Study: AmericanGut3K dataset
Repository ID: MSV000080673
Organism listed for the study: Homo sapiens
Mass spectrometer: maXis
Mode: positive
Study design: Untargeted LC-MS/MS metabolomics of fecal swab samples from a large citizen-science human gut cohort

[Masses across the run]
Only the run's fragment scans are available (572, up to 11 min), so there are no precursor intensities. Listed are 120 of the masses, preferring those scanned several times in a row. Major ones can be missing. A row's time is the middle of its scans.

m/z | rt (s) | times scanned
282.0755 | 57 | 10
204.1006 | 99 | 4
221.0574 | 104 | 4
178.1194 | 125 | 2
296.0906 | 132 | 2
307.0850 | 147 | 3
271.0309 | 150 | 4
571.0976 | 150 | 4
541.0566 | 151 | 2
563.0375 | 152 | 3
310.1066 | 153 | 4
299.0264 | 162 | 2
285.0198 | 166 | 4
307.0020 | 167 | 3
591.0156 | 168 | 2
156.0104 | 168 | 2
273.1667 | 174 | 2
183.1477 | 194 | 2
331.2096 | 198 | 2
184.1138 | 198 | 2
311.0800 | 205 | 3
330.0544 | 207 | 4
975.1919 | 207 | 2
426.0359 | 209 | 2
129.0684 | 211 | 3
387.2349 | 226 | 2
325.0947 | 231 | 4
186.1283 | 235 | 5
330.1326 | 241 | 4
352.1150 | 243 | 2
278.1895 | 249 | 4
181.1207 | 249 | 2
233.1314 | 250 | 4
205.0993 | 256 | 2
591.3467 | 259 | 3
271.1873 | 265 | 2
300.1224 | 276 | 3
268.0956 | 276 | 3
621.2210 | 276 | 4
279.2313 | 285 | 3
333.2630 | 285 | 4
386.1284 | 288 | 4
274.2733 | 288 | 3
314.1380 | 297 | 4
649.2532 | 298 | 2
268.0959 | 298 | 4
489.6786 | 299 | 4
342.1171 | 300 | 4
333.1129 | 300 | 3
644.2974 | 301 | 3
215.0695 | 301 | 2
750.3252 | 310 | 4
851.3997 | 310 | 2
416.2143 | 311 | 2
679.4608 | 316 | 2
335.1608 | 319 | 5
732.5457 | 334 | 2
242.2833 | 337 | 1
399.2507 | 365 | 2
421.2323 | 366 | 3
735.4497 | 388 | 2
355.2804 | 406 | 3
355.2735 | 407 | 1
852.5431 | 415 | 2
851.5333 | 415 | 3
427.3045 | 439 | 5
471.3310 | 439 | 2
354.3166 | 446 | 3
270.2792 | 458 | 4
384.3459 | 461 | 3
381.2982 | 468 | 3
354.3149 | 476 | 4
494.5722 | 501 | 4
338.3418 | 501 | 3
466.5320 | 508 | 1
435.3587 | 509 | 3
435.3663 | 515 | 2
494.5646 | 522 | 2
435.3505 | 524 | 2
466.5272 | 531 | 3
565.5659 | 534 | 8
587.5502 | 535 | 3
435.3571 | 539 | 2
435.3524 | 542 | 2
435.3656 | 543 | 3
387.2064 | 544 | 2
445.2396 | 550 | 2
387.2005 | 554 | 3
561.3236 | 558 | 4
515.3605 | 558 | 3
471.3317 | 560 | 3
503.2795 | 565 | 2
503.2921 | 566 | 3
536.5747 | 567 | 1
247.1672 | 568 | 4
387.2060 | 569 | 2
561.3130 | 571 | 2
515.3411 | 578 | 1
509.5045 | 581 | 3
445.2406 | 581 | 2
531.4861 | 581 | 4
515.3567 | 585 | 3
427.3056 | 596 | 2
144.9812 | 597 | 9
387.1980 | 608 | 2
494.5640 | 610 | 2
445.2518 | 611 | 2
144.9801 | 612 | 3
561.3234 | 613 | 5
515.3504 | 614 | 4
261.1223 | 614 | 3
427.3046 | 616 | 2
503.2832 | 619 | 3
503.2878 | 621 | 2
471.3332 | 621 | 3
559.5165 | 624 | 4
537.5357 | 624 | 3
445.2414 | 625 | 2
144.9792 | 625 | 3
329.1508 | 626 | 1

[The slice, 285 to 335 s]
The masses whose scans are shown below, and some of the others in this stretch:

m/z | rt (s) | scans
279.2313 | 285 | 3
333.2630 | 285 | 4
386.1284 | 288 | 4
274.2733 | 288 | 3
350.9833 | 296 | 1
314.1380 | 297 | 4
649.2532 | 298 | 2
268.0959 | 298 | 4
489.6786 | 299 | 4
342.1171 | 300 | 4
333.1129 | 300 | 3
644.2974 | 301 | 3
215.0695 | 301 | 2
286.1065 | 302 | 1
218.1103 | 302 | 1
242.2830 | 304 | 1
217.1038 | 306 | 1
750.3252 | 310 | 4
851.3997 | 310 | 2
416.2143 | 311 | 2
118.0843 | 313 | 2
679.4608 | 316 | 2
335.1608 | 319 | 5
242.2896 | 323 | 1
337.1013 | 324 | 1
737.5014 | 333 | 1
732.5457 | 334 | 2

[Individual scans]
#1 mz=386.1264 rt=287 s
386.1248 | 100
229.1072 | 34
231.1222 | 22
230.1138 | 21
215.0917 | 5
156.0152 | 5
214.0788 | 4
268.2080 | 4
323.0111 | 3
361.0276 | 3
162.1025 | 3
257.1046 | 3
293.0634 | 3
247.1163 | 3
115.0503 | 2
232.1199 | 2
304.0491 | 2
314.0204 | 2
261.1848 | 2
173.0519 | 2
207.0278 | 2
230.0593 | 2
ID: Likely formula C18H19N5O3S ([M+H]+, ion C18H20N5O3S+). This scan alone may not settle the call. Estimated probability 0.77.
Chance of each structure for C18H19N5O3S [M+H]+:
- COc1ccc(C)c(Nc2nccnc2NS(=O)(=O)c2cccc(N)c2)c1, p=0.17
- Nc1ccc(S(=O)(=O)Nc2nc3ccccc3nc2N2CCOCC2)cc1, p=0.03
- other, p=0.80
Peak formulas, by exact mass:
- 115.0503: C4H7N2O2+
- 162.1025: C9H12N3+
- 215.0917: C11H11N4O+
- 229.1072: C12H13N4O+
- 231.1222: C12H15N4O+
- 304.0491: C12H10N5O3S+ loss of C6H10
- 386.1248: C18H20N5O3S+ precursor

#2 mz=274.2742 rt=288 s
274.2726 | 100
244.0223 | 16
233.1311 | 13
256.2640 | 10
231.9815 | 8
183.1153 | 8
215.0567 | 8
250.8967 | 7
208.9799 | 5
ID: Ion formula probably C16H36NO2+.

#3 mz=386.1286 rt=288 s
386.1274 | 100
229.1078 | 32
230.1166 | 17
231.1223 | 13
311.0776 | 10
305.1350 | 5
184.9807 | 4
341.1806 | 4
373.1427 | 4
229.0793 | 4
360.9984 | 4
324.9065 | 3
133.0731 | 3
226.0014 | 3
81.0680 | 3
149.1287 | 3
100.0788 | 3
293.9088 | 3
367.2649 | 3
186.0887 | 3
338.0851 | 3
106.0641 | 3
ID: Likely formula C18H19N5O3S ([M+H]+, ion C18H20N5O3S+). Estimated probability 0.83.
Chance of each structure for C18H19N5O3S [M+H]+:
- COc1ccc(C)c(Nc2nccnc2NS(=O)(=O)c2cccc(N)c2)c1, p=0.21
- Nc1ccc(S(=O)(=O)Nc2nc3ccccc3nc2N2CCOCC2)cc1, p=0.04
- other, p=0.75
Peak formulas, by exact mass:
- 106.0641: C7H8N+
- 226.0014: C6H4N5O3S+
- 229.0793: C13H13N2S+
- 229.1078: C12H13N4O+
- 230.1166: C14H16NO2+
- 231.1223: C12H15N4O+
- 386.1274: C18H20N5O3S+ precursor

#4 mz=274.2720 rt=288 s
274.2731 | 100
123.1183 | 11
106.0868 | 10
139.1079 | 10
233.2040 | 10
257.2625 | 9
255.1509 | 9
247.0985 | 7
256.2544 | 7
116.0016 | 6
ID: The ion is C16H36NO2+. This scan alone may not settle the call.

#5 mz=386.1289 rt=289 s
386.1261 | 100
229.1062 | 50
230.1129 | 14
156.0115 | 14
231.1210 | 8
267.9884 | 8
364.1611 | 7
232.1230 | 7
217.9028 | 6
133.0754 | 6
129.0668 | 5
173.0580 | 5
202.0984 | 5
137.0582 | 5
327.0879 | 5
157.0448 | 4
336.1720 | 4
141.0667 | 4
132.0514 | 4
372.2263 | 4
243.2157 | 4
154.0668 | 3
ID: The ion is C18H20N5O3S+. This scan alone may not settle the call.

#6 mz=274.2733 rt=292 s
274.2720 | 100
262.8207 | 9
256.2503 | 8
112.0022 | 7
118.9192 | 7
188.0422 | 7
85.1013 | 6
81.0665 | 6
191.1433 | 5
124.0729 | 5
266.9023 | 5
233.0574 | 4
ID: Ion formula probably C16H36NO2+.

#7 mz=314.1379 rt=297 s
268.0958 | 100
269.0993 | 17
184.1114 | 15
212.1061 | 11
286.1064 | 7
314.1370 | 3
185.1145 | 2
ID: [M+H]+ of C18H19NO4, probably Coumarin 314, CCOC(=O)c1cc2cc3c4c(c2oc1=O)CCCN4CCC3. Estimated probability 0.89. Class: Coumarins and derivatives.
Chance of each structure for C18H19NO4 [M+H]+:
- Coumarin 314, CCOC(=O)c1cc2cc3c4c(c2oc1=O)CCCN4CCC3, p=0.89
- other, p=0.11
Peak formulas, by exact mass:
- 184.1114: C13H14N+
- 212.1061: C14H14NO+
- 268.0958: C16H14NO3+ loss of C2H6O
- 286.1064: C16H16NO4+ loss of C2H4
- 314.1370: C18H20NO4+ precursor

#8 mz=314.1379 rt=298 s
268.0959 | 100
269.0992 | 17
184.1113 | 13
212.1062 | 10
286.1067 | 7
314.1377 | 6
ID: [M+H]+ of C18H19NO4, probably Coumarin 314, CCOC(=O)c1cc2cc3c4c(c2oc1=O)CCCN4CCC3. Estimated probability 0.89.
Chance of each structure for C18H19NO4 [M+H]+:
- Coumarin 314, CCOC(=O)c1cc2cc3c4c(c2oc1=O)CCCN4CCC3, p=0.89
- other, p=0.11
Peak formulas, by exact mass:
- 184.1113: C13H14N+
- 212.1062: C14H14NO+
- 268.0959: C16H14NO3+ loss of C2H6O
- 286.1067: C16H16NO4+ loss of C2H4
- 314.1377: C18H20NO4+ precursor

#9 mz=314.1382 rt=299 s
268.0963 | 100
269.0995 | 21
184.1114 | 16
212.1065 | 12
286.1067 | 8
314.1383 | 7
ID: [M+H]+ of C18H19NO4, probably Coumarin 314, CCOC(=O)c1cc2cc3c4c(c2oc1=O)CCCN4CCC3. Estimated probability 0.89. Class: Coumarins and derivatives.
Chance of each structure for C18H19NO4 [M+H]+:
- Coumarin 314, CCOC(=O)c1cc2cc3c4c(c2oc1=O)CCCN4CCC3, p=0.89
- other, p=0.11
Peak formulas, by exact mass:
- 184.1114: C13H14N+
- 212.1065: C14H14NO+
- 268.0963: C16H14NO3+ loss of C2H6O
- 286.1067: C16H16NO4+ loss of C2H4
- 314.1383: C18H20NO4+ precursor

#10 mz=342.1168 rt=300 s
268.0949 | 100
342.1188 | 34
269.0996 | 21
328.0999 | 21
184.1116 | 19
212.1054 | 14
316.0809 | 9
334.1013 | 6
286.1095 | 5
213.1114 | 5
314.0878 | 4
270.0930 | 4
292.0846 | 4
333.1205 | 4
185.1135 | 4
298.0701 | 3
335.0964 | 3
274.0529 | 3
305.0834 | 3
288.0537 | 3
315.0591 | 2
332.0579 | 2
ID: Reads as metal adduct ion. Estimated probability 0.51.

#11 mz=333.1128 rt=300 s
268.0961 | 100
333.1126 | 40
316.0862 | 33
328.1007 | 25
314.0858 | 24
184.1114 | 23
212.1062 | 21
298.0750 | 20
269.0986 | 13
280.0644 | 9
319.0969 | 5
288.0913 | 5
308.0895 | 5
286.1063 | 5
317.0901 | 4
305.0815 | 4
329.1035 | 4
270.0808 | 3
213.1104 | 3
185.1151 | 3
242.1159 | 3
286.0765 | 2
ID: Reads as metal adduct ion. Estimated probability 0.62.

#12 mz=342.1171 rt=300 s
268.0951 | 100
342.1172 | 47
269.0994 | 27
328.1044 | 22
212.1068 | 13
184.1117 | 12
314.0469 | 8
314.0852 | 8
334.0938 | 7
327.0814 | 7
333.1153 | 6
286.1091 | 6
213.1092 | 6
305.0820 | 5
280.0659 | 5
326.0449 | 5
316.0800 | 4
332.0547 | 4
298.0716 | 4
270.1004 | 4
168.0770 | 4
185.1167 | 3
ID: Reads as metal adduct ion. Estimated probability 0.51.

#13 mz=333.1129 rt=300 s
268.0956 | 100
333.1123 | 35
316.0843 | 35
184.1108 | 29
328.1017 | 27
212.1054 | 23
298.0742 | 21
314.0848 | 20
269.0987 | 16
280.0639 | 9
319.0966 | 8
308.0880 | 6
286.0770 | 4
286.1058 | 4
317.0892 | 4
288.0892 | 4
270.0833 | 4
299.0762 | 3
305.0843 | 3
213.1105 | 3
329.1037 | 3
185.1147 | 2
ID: Reads as metal adduct ion. Estimated probability 0.62.

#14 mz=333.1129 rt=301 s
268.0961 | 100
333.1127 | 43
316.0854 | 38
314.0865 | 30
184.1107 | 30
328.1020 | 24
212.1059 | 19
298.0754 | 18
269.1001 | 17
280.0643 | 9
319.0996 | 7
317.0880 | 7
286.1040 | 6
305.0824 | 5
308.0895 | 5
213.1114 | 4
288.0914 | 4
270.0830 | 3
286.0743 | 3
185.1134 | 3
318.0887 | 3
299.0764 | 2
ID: Reads as metal adduct ion. Estimated probability 0.62.

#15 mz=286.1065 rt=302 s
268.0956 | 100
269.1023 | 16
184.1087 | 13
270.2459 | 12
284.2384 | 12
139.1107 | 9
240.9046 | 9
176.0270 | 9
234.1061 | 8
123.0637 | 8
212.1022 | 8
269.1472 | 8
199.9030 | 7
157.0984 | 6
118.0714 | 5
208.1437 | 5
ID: Mass differences fit H2O to 268.0956.

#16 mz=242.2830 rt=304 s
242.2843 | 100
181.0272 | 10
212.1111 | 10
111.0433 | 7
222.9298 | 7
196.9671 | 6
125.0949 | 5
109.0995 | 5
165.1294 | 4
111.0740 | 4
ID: Ion formula probably C16H36N+. This scan alone may not settle the call.

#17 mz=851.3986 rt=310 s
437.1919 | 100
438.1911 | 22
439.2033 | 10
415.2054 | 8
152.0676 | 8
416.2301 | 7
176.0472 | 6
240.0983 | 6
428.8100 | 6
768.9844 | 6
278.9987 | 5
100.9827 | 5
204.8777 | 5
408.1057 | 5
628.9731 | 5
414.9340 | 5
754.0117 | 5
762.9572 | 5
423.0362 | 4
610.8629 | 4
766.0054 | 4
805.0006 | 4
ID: Ion formula probably C48H60NaO12+. This scan alone may not settle the call. Estimated probability 0.77.
Peak formulas, by exact mass:
- 278.9987: C8H7O11+
- 415.2054: C31H27O+
- 423.0362: C21H11O10+

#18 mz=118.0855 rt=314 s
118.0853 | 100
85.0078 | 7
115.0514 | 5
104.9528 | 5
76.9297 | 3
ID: Ion formula probably C5H12NO2+. This scan alone may not settle the call.

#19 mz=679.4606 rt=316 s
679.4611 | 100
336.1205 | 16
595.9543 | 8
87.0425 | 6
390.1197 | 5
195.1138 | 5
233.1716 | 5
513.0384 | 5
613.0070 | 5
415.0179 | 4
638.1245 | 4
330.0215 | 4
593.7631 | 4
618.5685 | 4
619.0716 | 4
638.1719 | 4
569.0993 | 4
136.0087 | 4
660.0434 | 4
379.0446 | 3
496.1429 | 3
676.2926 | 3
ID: Ion formula probably C33H68NaO12+. Another ion of the same compound would help confirm this.

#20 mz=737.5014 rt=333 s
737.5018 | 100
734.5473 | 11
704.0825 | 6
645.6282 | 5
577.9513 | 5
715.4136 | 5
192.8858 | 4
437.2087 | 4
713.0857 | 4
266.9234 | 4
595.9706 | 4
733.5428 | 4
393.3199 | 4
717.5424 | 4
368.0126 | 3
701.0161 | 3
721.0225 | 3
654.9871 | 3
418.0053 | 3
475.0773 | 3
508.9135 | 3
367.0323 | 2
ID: Ion formula probably C36H74NaO13+. Another ion of the same compound would help confirm this.

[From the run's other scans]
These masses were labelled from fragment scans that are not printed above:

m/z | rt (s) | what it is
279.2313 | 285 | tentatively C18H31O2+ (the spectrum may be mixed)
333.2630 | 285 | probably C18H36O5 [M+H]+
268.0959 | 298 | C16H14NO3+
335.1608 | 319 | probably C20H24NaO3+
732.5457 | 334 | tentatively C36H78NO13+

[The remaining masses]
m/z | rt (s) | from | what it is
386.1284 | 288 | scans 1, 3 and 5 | probably C18H19N5O3S [M+H]+
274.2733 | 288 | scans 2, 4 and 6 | tentatively C16H36NO2+
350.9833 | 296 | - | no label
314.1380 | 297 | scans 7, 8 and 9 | likely Coumarin 314, C18H19NO4 [M+H]+, usually a lab contaminant
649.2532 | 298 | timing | probably [2M+Na]+ of the molecule that gives 314.1380 (likely Coumarin 314), usually a lab contaminant
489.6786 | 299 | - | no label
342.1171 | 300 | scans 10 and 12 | probably a metal adduct ion
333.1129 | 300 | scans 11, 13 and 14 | probably a metal adduct ion
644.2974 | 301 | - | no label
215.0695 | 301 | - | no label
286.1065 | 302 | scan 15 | no label
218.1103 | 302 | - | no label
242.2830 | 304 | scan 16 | tentatively C16H36N+
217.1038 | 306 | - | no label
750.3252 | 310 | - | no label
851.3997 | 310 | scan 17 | tentatively C48H60NaO12+
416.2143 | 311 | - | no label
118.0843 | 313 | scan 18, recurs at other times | tentatively C5H12NO2+ (perhaps background, or a peak's tail)
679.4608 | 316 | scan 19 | tentatively C33H68NaO12+
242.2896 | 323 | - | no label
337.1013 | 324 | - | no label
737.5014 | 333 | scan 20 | tentatively C36H74NaO13+

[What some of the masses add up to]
- At 297 s, 2 masses probably come from one molecule, likely Coumarin 314 (C18H19NO4), usually a lab contaminant: 314.1380 [M+H]+ and 649.2532 [2M+Na]+.